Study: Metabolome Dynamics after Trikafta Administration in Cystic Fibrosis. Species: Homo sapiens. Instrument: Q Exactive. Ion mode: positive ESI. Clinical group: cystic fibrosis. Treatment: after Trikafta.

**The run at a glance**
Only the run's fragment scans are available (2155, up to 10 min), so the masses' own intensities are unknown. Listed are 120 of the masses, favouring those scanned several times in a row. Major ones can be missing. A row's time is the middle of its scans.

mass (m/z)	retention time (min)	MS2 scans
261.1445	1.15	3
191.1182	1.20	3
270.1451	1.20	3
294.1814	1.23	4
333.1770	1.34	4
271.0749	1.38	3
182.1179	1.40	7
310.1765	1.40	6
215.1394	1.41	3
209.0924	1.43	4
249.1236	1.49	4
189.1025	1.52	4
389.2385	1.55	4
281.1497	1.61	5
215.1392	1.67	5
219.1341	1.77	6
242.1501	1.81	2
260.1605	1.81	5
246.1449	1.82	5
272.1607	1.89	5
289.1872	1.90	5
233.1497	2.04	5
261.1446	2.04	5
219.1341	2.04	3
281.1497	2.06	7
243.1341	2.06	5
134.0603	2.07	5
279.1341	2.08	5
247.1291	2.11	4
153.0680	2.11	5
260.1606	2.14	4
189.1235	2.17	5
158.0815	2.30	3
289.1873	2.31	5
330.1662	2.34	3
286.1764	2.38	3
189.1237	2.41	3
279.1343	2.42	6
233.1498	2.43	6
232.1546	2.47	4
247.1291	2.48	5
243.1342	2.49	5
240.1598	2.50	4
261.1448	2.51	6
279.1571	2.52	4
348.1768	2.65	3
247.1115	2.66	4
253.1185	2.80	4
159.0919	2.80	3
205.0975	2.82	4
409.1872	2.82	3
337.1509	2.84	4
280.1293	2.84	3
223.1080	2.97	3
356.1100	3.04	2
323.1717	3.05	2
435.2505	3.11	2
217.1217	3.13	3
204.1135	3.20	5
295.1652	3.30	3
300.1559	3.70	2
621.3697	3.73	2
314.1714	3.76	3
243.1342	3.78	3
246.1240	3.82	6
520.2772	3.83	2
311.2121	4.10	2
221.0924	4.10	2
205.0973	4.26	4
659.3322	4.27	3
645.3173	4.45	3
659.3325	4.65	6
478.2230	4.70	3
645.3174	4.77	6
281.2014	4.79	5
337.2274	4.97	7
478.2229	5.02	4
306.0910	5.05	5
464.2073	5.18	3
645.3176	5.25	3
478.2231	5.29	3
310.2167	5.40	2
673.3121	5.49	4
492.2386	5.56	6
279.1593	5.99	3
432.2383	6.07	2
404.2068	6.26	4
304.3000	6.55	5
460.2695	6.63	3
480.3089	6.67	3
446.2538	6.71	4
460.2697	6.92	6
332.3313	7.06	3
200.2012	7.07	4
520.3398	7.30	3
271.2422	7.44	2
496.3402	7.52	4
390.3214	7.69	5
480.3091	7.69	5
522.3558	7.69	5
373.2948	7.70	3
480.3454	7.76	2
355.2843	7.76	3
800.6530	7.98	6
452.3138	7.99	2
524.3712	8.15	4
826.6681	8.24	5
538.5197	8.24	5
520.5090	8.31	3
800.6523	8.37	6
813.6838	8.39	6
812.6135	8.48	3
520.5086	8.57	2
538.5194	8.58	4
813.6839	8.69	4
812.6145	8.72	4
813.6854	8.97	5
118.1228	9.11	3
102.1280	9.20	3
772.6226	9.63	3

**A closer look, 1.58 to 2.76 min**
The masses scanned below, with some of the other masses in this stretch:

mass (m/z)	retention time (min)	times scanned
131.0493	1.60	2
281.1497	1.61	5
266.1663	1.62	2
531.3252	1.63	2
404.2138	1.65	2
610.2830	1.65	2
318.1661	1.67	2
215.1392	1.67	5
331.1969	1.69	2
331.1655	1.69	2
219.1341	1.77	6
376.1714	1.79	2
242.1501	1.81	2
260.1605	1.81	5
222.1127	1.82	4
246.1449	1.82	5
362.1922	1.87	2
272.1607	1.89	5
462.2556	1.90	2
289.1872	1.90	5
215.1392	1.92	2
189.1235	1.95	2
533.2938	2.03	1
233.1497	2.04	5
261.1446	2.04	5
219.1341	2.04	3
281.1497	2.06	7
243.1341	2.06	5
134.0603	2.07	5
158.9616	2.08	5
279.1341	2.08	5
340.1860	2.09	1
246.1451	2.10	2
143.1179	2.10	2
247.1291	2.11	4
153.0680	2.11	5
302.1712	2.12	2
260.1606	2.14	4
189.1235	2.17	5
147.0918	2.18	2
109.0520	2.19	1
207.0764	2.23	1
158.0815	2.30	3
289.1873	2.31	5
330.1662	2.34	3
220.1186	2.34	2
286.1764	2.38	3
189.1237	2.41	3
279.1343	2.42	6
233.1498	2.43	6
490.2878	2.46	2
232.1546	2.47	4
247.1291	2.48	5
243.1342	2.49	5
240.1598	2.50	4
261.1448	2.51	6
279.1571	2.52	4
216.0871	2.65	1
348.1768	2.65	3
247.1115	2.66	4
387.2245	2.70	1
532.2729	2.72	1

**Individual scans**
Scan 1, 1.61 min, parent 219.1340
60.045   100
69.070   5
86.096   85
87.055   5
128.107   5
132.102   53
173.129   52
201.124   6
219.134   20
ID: Level 2: Serylleucine | C9H18N2O4 | [M+H]+ | CC(C)CC(NC(=O)C(N)CO)C(=O)O A positional isomer or stereoisomer could give the same spectrum. Belongs to Organic acids and derivatives / Carboxylic acids and derivatives.
Peak formulas, by exact mass: 60.045 C2H6NO+; 69.070 C5H9+; 86.096 C5H12N+; 87.055 C3H7N2O+; 128.107 C7H14NO+; 132.102 C6H14NO2+; 173.129 C8H17N2O2+; 201.124 C9H17N2O3+; 219.134 precursor

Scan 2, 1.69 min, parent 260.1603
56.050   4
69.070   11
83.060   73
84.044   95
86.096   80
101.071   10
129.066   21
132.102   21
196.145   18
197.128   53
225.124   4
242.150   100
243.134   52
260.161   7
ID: Ion C11H22N3O4+, likely [M+H]+ of C11H21N3O4; structure open. Estimated probability 0.98. Class: Carboxylic acids and derivatives.
Possible structures for C11H21N3O4 [M+H]+ (probability): Gln-Ile, CCC(C)C(NC(=O)C(N)CCC(N)=O)C(=O)O: 0.10; Gln-Leu, CC(C)CC(NC(=O)C(N)CCC(N)=O)C(=O)O: 0.06; something else: 0.84
Peak formulas, by exact mass: 56.050 C3H6N+; 69.070 C5H9+; 83.060 C4H7N2+; 84.044 C4H6NO+; 86.096 C5H12N+; 101.071 C4H9N2O+; 129.066 C5H9N2O2+; 132.102 C6H14NO2+; 196.145 C10H18N3O+; 197.128 C10H17N2O2+; 225.124 C11H17N2O3+; 242.150 C11H20N3O3+; 243.134 C11H19N2O4+; 260.161 precursor

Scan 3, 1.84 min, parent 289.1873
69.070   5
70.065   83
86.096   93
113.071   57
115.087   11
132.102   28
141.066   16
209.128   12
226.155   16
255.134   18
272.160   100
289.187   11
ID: Ion C12H25N4O4+, likely [M+H]+ of C12H24N4O4; structure open. Estimated probability 1.00. Class: Carboxylic acids and derivatives.
Possible structures for C12H24N4O4 [M+H]+ (probability): CCC(C)C(NC(=O)C(N)CCCNC(N)=O)C(=O)O (in silico): 0.08; CC(C)CC(NC(=O)C(N)CCCNC(N)=O)C(=O)O (in silico): 0.05; something else: 0.87
Peak formulas, by exact mass: 69.070 C5H9+; 70.065 C4H8N+; 86.096 C5H12N+; 113.071 C5H9N2O+; 115.087 C5H11N2O+; 132.102 C6H14NO2+; 141.066 C6H9N2O2+; 209.128 C11H17N2O2+; 226.155 C11H20N3O2+; 272.160 C12H22N3O4+; 289.187 precursor

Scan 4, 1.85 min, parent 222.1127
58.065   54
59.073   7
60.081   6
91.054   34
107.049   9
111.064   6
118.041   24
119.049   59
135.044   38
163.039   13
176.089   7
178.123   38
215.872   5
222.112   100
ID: The ion is C12H16NO3+. Estimated probability 1.00.
Peak formulas, by exact mass: 58.065 C3H8N+; 60.081 C3H10N+; 91.054 C7H7+; 107.049 C7H7O+; 118.041 C8H6O+•; 119.049 C8H7O+; 135.044 C8H7O2+; 163.039 C9H7O3+; 178.123 C11H16NO+; 222.112 precursor

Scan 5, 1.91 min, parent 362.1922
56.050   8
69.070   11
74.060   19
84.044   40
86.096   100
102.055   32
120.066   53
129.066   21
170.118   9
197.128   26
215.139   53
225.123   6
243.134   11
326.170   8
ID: Ion C15H28N3O7+, likely [M+H]+ of C15H27N3O7; structure open. Estimated probability 0.97. Class: Polypeptides.
Possible structures for C15H27N3O7 [M+H]+ (probability): Ile-Glu-Thr, CCC(C)C(N)C(=O)NC(CCC(=O)O)C(=O)NC(C(=O)O)C(C)O: 0.25; Leu-Glu-Thr, CC(C)CC(N)C(=O)NC(CCC(=O)O)C(=O)NC(C(=O)O)C(C)O: 0.05; something else: 0.70
Peak formulas, by exact mass: 56.050 C3H6N+; 69.070 C5H9+; 74.060 C3H8NO+; 84.044 C4H6NO+; 86.096 C5H12N+; 102.055 C4H8NO2+; 120.066 C4H10NO3+; 129.066 C5H9N2O2+; 170.118 C9H16NO2+; 197.128 C10H17N2O2+; 215.139 C10H19N2O3+; 225.123 C11H17N2O3+; 243.134 C11H19N2O4+; 326.170 C15H24N3O5+

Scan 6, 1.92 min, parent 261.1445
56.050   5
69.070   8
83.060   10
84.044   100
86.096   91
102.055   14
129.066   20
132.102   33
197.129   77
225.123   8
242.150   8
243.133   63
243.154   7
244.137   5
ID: Ion C11H21N2O5+, likely [M+H]+ of C11H20N2O5; structure open. Estimated probability 1.00. Class: Carboxylic acids and derivatives.
Possible structures for C11H20N2O5 [M+H]+ (probability): glutamylisoleucine, CCC(C)C(NC(=O)C(N)CCC(=O)O)C(=O)O: 0.43; Glu-Leu, CC(C)CC(NC(=O)C(N)CCC(=O)O)C(=O)O: 0.03; gamma-Glu-Ile, CCC(C)C(NC(=O)CCC(N)C(=O)O)C(=O)O: 0.03; something else: 0.51
Peak formulas, by exact mass: 56.050 C3H6N+; 69.070 C5H9+; 83.060 C4H7N2+; 84.044 C4H6NO+; 86.096 C5H12N+; 102.055 C4H8NO2+; 129.066 C5H9N2O2+; 132.102 C6H14NO2+; 197.129 C10H17N2O2+; 225.123 C11H17N2O3+; 243.133 C11H19N2O4+

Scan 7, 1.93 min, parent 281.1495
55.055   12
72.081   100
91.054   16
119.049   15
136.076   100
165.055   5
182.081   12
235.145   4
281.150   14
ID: [M+H]+ of Val-Tyr (C14H20N2O4); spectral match. CC(C)C(N)C(=O)NC(Cc1ccc(O)cc1)C(=O)O Alternative with the same formula: Tyrosyl-Valine (CC(C)C(NC(=O)C(N)Cc1ccc(O)cc1)C(=O)O).
Peak formulas, by exact mass: 55.055 C4H7+; 72.081 C4H10N+; 91.054 C7H7+; 119.049 C8H7O+; 136.076 C8H10NO+; 165.055 C9H9O3+; 182.081 C9H12NO3+; 281.150 precursor

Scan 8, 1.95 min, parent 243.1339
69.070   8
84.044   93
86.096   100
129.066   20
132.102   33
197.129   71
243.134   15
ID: Appears at about the same time as scan 6, and together they fit one molecule, C11H20N2O5, as [M+H]+ there and [M+H-H2O]+ here. That would make the ion C11H19N2O4+.
Peak formulas, by exact mass: 69.070 C5H9+; 84.044 C4H6NO+; 86.096 C5H12N+; 129.066 C5H9N2O2+; 132.102 C6H14NO2+; 197.129 C10H17N2O2+; 243.134 precursor

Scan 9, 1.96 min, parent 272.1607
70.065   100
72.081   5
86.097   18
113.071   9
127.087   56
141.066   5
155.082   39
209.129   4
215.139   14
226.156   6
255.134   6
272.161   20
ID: Elutes with scan 3, and the two masses fit one molecule, C12H24N4O4, as [M+H]+ there and [M+H-NH3]+ here. The ion is then C12H22N3O4+.
Peak formulas, by exact mass: 70.065 C4H8N+; 72.081 C4H10N+; 86.097 C5H12N+; 113.071 C5H9N2O+; 127.087 C6H11N2O+; 141.066 C6H9N2O2+; 155.082 C7H11N2O2+; 209.129 C11H17N2O2+; 215.139 C10H19N2O3+; 255.134 C12H19N2O4+; 272.161 precursor

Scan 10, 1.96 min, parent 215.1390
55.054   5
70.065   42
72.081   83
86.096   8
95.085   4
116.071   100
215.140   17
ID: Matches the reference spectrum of Valylproline. Formula C10H18N2O3, ion [M+H]+, structure C(C)(C)C(N)C(=O)N1CCCC1C(=O)O.
Peak formulas, by exact mass: 55.054 C4H7+; 70.065 C4H8N+ pyrrolinium (proline/pyrrolidine immonium); 72.081 C4H10N+ valine immonium; 86.096 C5H12N+; 116.071 C5H10NO2+ (piece *N1CCCC1C(=O)O); 215.140 precursor

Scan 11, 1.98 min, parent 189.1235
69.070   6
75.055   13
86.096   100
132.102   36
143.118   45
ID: Ion C8H17N2O3+, likely [M+H]+ of C8H16N2O3; structure open. Estimated probability 0.98. Class: Carboxylic acids and derivatives.
Possible structures for C8H16N2O3 [M+H]+ (probability): Gly-Ile, CCC(C)C(NC(=O)CN)C(=O)O: 0.16; Gly-Leu, CC(C)CC(NC(=O)CN)C(=O)O: 0.12; something else: 0.72
Peak formulas, by exact mass: 69.070 C5H9+; 75.055 C2H7N2O+; 86.096 C5H12N+; 132.102 C6H14NO2+; 143.118 C7H15N2O+

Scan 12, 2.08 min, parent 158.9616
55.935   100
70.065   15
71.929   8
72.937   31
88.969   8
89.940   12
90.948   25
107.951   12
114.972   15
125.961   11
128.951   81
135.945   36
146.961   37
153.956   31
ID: Likely salt cluster ion. Estimated probability 0.80.

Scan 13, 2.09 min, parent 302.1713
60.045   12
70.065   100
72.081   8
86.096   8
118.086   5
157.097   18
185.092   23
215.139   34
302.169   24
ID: Likely Ser-Pro-Val, CC(C)C(NC(=O)C1CCCN1C(=O)C(N)CO)C(=O)O or a close isomer (C13H23N3O5, [M+H]+). Estimated probability 0.73. Class: Carboxylic acids and derivatives.
Peak formulas, by exact mass: 60.045 C2H6NO+; 70.065 C4H8N+; 72.081 C4H10N+; 86.096 C5H12N+; 118.086 C5H12NO2+; 157.097 C7H13N2O2+; 185.092 C8H13N2O3+; 215.139 C10H19N2O3+; 302.169 precursor

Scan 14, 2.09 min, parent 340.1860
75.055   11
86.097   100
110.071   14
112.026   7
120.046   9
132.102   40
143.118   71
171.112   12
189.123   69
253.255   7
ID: Fragments with one fitting formula: 143.118 C7H15N2O+, 132.102 C6H14NO2+, 110.071 C5H8N3+, 86.097 C5H12N+, 75.055 C2H7N2O+. Ranked ion formulas (unconfirmed): C16H26N3O5+ 0.15. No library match.

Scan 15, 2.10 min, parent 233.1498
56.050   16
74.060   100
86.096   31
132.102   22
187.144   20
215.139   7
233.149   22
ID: Ion C10H21N2O4+, likely [M+H]+ of C10H20N2O4; structure open. Estimated probability 0.99. Class: Carboxylic acids and derivatives.
Peak formulas, by exact mass: 56.050 C3H6N+; 74.060 C3H8NO+; 86.096 C5H12N+; 132.102 C6H14NO2+; 187.144 C9H19N2O2+; 215.139 C10H19N2O3+; 233.149 precursor

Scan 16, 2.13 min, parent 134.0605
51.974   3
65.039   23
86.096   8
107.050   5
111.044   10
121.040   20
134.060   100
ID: The ion is C8H8NO+. A better scan would help confirm this.

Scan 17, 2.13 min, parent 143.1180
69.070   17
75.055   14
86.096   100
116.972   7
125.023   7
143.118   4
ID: Ion C7H15N2O+, likely [M+H]+ of C7H14N2O; structure open. Estimated probability 0.84. Class: Carboxylic acids and derivatives.
Peak formulas, by exact mass: 69.070 C5H9+; 75.055 C2H7N2O+; 86.096 C5H12N+; 143.118 precursor

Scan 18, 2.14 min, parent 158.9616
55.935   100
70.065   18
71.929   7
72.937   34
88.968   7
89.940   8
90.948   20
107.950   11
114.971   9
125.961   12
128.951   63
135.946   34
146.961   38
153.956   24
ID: Likely salt cluster ion. Estimated probability 0.80.

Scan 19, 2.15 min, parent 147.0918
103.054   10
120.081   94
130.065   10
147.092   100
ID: The ion is C9H11N2+. Estimated probability 1.00.
Possible structures for C9H12N2O [M+H-H2O]+ (probability): NC(=O)C(N)Cc1ccccc1: 0.10; something else: 0.90
Peak formulas, by exact mass: 103.054 C8H7+; 120.081 C8H10N+; 130.065 C9H8N+; 147.092 precursor

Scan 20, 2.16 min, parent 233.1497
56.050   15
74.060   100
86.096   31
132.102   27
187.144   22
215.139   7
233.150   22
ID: Ion C10H21N2O4+, likely [M+H]+ of C10H20N2O4; structure open. Estimated probability 0.99. Class: Carboxylic acids and derivatives.
Peak formulas, by exact mass: 56.050 C3H6N+; 74.060 C3H8NO+; 86.096 C5H12N+; 132.102 C6H14NO2+; 187.144 C9H19N2O2+; 215.139 C10H19N2O3+; 233.150 precursor

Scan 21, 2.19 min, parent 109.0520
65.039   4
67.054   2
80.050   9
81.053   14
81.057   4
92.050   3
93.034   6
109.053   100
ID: Mass differences fit CO to 81.057. Fragments with one fitting formula: 93.034 C6H5O+, 92.050 C6H6N+, 80.050 C5H6N+, 67.054 C5H7+, 65.039 C5H5+. Formula: undetermined. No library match.

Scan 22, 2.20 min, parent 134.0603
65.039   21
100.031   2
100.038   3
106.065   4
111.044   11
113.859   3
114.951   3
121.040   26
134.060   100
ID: The ion is C8H8NO+.

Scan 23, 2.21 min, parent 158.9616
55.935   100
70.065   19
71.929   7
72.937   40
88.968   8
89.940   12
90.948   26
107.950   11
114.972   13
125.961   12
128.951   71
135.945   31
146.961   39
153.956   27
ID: Likely salt cluster ion. Estimated probability 0.80.

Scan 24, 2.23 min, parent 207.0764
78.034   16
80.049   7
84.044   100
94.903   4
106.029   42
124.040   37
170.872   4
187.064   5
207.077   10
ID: Ion C10H11N2O3+, likely [M+H]+ of C10H10N2O3; structure open. Estimated probability 0.92. Class: Pyridines and derivatives.
Peak formulas, by exact mass: 78.034 C5H4N+; 80.049 C5H6N+; 84.044 C4H6NO+; 106.029 C6H4NO+; 124.040 C6H6NO2+; 207.077 precursor

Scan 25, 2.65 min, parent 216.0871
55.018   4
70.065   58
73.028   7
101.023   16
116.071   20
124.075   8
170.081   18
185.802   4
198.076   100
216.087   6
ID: Likely Succinyl-L-proline, O=C(O)CCC(=O)N1CCCC1C(=O)O (C9H13NO5, [M+H]+). Estimated probability 0.78. Class: Carboxylic acids and derivatives.
Possible structures for C9H13NO5 [M+H]+ (probability): Succinyl-L-proline, O=C(O)CCC(=O)N1CCCC1C(=O)O: 0.78; something else: 0.22
Peak formulas, by exact mass: 55.018 C3H3O+; 70.065 C4H8N+ pyrrolinium (proline/pyrrolidine immonium); 73.028 C3H5O2+; 101.023 C4H5O3+ (piece *C(=O)CCC(=O)O); 116.071 C5H10NO2+ (piece *N1CCCC1C(=O)O); 124.075 C7H10NO+; 170.081 C8H12NO3+; 198.076 C9H12NO4+; 216.087 precursor

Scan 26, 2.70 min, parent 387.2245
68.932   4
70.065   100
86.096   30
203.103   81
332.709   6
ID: Ion C17H31N4O6+, likely [M+H]+ of C17H30N4O6; structure open. Estimated probability 1.00. Class: Polypeptides.
Peak formulas, by exact mass: 70.065 C4H8N+; 86.096 C5H12N+; 203.103 C8H15N2O4+

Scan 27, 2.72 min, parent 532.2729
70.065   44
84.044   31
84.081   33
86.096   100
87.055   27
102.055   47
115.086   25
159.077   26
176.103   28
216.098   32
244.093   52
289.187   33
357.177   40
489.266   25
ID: Ion C21H38N7O9+, likely [M+H]+ of C21H37N7O9; structure open. Estimated probability 0.99. Class: Polypeptides.
Peak formulas, by exact mass: 70.065 C4H8N+; 84.044 C4H6NO+; 84.081 C5H10N+; 86.096 C5H12N+; 87.055 C3H7N2O+; 102.055 C4H8NO2+; 115.086 C5H11N2O+; 159.077 C6H11N2O3+; 176.103 C6H14N3O3+; 244.093 C9H14N3O5+; 289.187 C12H25N4O4+; 357.177 C15H25N4O6+; 489.266 C20H37N6O8+

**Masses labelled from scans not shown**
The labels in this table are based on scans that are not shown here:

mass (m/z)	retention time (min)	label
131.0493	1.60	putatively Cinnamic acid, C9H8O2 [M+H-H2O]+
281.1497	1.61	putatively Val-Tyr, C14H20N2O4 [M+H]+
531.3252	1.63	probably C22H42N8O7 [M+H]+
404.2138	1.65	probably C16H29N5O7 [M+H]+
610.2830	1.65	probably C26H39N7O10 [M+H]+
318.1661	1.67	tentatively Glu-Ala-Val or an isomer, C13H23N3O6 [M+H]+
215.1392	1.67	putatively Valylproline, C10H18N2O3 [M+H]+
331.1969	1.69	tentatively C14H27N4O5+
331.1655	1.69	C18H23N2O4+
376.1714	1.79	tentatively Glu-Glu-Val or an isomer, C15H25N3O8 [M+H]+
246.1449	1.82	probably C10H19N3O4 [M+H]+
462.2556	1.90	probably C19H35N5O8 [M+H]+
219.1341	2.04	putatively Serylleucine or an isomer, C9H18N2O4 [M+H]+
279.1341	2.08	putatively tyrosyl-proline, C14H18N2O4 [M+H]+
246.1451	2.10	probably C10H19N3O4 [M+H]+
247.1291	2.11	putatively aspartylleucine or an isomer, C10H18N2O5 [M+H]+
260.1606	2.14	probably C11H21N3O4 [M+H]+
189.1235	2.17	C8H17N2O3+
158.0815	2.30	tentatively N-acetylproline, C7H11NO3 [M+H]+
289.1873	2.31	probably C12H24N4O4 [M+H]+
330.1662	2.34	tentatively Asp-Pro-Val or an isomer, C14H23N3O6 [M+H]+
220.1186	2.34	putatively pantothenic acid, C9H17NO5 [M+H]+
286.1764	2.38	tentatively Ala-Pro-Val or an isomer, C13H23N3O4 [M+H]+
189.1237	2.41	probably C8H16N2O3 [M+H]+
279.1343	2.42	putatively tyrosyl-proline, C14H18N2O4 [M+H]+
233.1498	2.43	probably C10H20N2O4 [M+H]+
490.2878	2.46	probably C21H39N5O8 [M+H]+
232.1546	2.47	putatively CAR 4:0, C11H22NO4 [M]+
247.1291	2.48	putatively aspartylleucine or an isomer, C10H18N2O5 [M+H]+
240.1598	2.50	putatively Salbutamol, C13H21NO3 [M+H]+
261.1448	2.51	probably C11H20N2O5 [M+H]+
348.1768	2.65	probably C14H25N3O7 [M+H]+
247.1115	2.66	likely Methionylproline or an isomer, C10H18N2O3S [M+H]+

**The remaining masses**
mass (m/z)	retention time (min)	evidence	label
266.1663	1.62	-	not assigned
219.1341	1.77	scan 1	putatively Serylleucine or an isomer, C9H18N2O4 [M+H]+
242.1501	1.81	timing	probably [M+H-H2O]+ of the molecule that gives 260.1605 (C11H21N3O4)
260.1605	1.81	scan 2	probably C11H21N3O4 [M+H]+
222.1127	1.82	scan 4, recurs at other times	C12H16NO3+ (perhaps background, or a peak's tail)
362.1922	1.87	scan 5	probably C15H27N3O7 [M+H]+
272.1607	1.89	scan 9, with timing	probably [M+H-NH3]+ of the molecule that gives 289.1872 (C12H24N4O4)
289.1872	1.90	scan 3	probably C12H24N4O4 [M+H]+
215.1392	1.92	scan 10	putatively Valylproline, C10H18N2O3 [M+H]+
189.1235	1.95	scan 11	probably C8H16N2O3 [M+H]+
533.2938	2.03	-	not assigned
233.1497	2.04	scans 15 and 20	probably C10H20N2O4 [M+H]+
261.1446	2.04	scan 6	probably C11H20N2O5 [M+H]+
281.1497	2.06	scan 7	putatively Val-Tyr or an isomer, C14H20N2O4 [M+H]+
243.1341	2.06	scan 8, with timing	probably [M+H-H2O]+ of the molecule that gives 261.1446 (C11H20N2O5)
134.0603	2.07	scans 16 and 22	probably C8H8NO+
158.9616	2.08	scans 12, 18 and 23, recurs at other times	probably a salt cluster ion (perhaps background, or a peak's tail)
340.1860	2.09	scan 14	not assigned
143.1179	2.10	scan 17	probably C7H14N2O [M+H]+
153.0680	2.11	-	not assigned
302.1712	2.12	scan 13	likely Ser-Pro-Val or an isomer, C13H23N3O5 [M+H]+
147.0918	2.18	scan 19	C9H11N2+
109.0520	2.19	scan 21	not assigned
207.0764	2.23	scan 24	probably C10H10N2O3 [M+H]+
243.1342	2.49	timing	probably [M+H-H2O]+ of the molecule that gives 261.1448 (C11H20N2O5)
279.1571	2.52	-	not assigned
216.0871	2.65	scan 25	likely Succinyl-L-proline, C9H13NO5 [M+H]+
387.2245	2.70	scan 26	probably C17H30N4O6 [M+H]+
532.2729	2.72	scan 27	probably C21H37N7O9 [M+H]+

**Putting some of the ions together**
- At 1.81 min, 2 masses probably come from one molecule, C11H21N3O4: 260.1605 [M+H]+ and 242.1501 [M+H-H2O]+.
- At 1.90 min, 2 masses probably come from one molecule, C12H24N4O4: 289.1872 [M+H]+ and 272.1607 [M+H-NH3]+.
- At 2.04 min, 2 masses probably come from one molecule, C11H20N2O5: 261.1446 [M+H]+ and 243.1341 [M+H-H2O]+.
- At 2.51 min, 2 masses probably come from one molecule, C11H20N2O5: 261.1448 [M+H]+ and 243.1342 [M+H-H2O]+.